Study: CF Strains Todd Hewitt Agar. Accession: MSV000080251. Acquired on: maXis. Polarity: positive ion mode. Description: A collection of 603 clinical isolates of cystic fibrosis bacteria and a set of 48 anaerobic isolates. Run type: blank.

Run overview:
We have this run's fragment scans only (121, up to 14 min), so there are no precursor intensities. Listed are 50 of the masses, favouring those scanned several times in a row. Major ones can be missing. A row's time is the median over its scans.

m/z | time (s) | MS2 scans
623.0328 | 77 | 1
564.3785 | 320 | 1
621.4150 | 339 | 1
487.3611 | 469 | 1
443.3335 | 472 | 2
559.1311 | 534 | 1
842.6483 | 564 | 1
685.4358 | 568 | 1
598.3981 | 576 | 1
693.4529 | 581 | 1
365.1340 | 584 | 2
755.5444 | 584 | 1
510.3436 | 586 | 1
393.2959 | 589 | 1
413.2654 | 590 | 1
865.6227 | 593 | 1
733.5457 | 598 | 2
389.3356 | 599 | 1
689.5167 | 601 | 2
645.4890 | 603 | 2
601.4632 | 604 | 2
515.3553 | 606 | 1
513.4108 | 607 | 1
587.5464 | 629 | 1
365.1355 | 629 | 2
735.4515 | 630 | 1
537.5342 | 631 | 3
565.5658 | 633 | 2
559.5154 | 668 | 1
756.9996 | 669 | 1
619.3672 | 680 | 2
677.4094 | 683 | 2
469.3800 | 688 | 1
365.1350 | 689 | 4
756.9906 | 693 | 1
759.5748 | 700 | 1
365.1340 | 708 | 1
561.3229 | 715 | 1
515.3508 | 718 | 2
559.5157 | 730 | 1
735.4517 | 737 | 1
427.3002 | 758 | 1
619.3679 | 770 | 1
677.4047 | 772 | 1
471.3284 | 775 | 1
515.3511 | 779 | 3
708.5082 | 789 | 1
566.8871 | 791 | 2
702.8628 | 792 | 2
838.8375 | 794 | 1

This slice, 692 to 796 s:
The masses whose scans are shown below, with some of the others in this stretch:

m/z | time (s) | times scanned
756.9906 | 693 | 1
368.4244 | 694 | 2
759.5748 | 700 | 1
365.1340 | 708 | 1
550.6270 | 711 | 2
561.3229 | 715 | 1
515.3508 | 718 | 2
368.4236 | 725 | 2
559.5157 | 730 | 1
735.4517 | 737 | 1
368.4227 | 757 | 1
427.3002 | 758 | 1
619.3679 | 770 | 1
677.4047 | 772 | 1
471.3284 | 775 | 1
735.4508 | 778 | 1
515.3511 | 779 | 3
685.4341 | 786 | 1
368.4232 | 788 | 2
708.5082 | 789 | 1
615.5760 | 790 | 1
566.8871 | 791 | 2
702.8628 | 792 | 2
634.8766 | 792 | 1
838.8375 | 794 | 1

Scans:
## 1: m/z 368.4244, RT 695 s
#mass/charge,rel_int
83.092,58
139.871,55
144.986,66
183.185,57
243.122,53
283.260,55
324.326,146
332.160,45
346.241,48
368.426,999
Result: Tentative composition C25H54N+.

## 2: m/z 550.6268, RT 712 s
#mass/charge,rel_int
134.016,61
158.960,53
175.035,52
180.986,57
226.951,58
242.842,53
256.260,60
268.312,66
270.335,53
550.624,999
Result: Tentative composition C38H80N+.

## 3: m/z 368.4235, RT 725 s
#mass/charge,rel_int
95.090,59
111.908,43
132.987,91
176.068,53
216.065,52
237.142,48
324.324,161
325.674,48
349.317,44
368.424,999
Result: Tentative composition C25H54N+. A better scan would help confirm this.

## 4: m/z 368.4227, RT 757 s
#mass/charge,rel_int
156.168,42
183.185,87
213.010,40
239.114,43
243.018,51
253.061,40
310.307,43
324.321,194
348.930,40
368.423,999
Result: Tentative composition C25H54N+. A better scan would help confirm this.

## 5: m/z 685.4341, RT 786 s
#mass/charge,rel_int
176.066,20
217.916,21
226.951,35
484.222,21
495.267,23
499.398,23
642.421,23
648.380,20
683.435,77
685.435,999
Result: Ion formula C42H63NaO4P+; adduct and structure open. Another ion of the same compound would help confirm this.

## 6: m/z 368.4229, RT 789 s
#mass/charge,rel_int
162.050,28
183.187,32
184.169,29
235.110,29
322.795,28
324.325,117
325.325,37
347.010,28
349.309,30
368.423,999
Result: Tentative composition C25H54N+. A better scan would help confirm this.

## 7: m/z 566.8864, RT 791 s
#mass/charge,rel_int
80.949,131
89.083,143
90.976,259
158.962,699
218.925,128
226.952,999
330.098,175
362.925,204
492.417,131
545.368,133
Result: Reads as salt cluster ion. A better scan would help confirm this.

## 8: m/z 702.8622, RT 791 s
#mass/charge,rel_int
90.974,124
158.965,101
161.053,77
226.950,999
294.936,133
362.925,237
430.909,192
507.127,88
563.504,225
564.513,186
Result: Reads as salt cluster ion. A better scan would help confirm this.

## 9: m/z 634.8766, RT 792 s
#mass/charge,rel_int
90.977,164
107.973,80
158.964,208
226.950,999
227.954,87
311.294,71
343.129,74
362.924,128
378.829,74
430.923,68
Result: Reads as salt cluster ion. A better scan would help confirm this.

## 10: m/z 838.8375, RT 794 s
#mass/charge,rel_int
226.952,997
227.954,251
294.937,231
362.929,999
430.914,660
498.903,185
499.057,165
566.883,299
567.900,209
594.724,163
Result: Reads as salt cluster ion. A better scan would help confirm this.

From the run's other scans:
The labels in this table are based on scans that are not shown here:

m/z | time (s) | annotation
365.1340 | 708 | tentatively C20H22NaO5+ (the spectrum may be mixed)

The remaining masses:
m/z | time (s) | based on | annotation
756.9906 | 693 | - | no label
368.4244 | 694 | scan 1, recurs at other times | tentatively C25H54N+ (perhaps background, or a peak's tail)
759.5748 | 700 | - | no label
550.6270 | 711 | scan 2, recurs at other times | tentatively C38H80N+ (perhaps background, or a peak's tail)
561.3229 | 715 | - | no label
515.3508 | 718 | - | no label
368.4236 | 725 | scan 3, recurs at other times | tentatively C25H54N+ (perhaps background, or a peak's tail)
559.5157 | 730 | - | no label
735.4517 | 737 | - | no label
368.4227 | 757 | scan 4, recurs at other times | tentatively C25H54N+ (perhaps background, or a peak's tail)
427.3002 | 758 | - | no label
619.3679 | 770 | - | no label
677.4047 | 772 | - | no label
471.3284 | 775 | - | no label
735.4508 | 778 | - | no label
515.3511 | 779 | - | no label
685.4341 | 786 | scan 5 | probably C42H63NaO4P+
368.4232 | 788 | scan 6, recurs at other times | tentatively C25H54N+ (perhaps background, or a peak's tail)
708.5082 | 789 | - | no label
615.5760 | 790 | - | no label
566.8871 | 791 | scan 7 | probably a salt cluster ion
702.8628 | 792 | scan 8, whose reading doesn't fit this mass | no label
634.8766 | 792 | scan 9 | probably a salt cluster ion
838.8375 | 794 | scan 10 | probably a salt cluster ion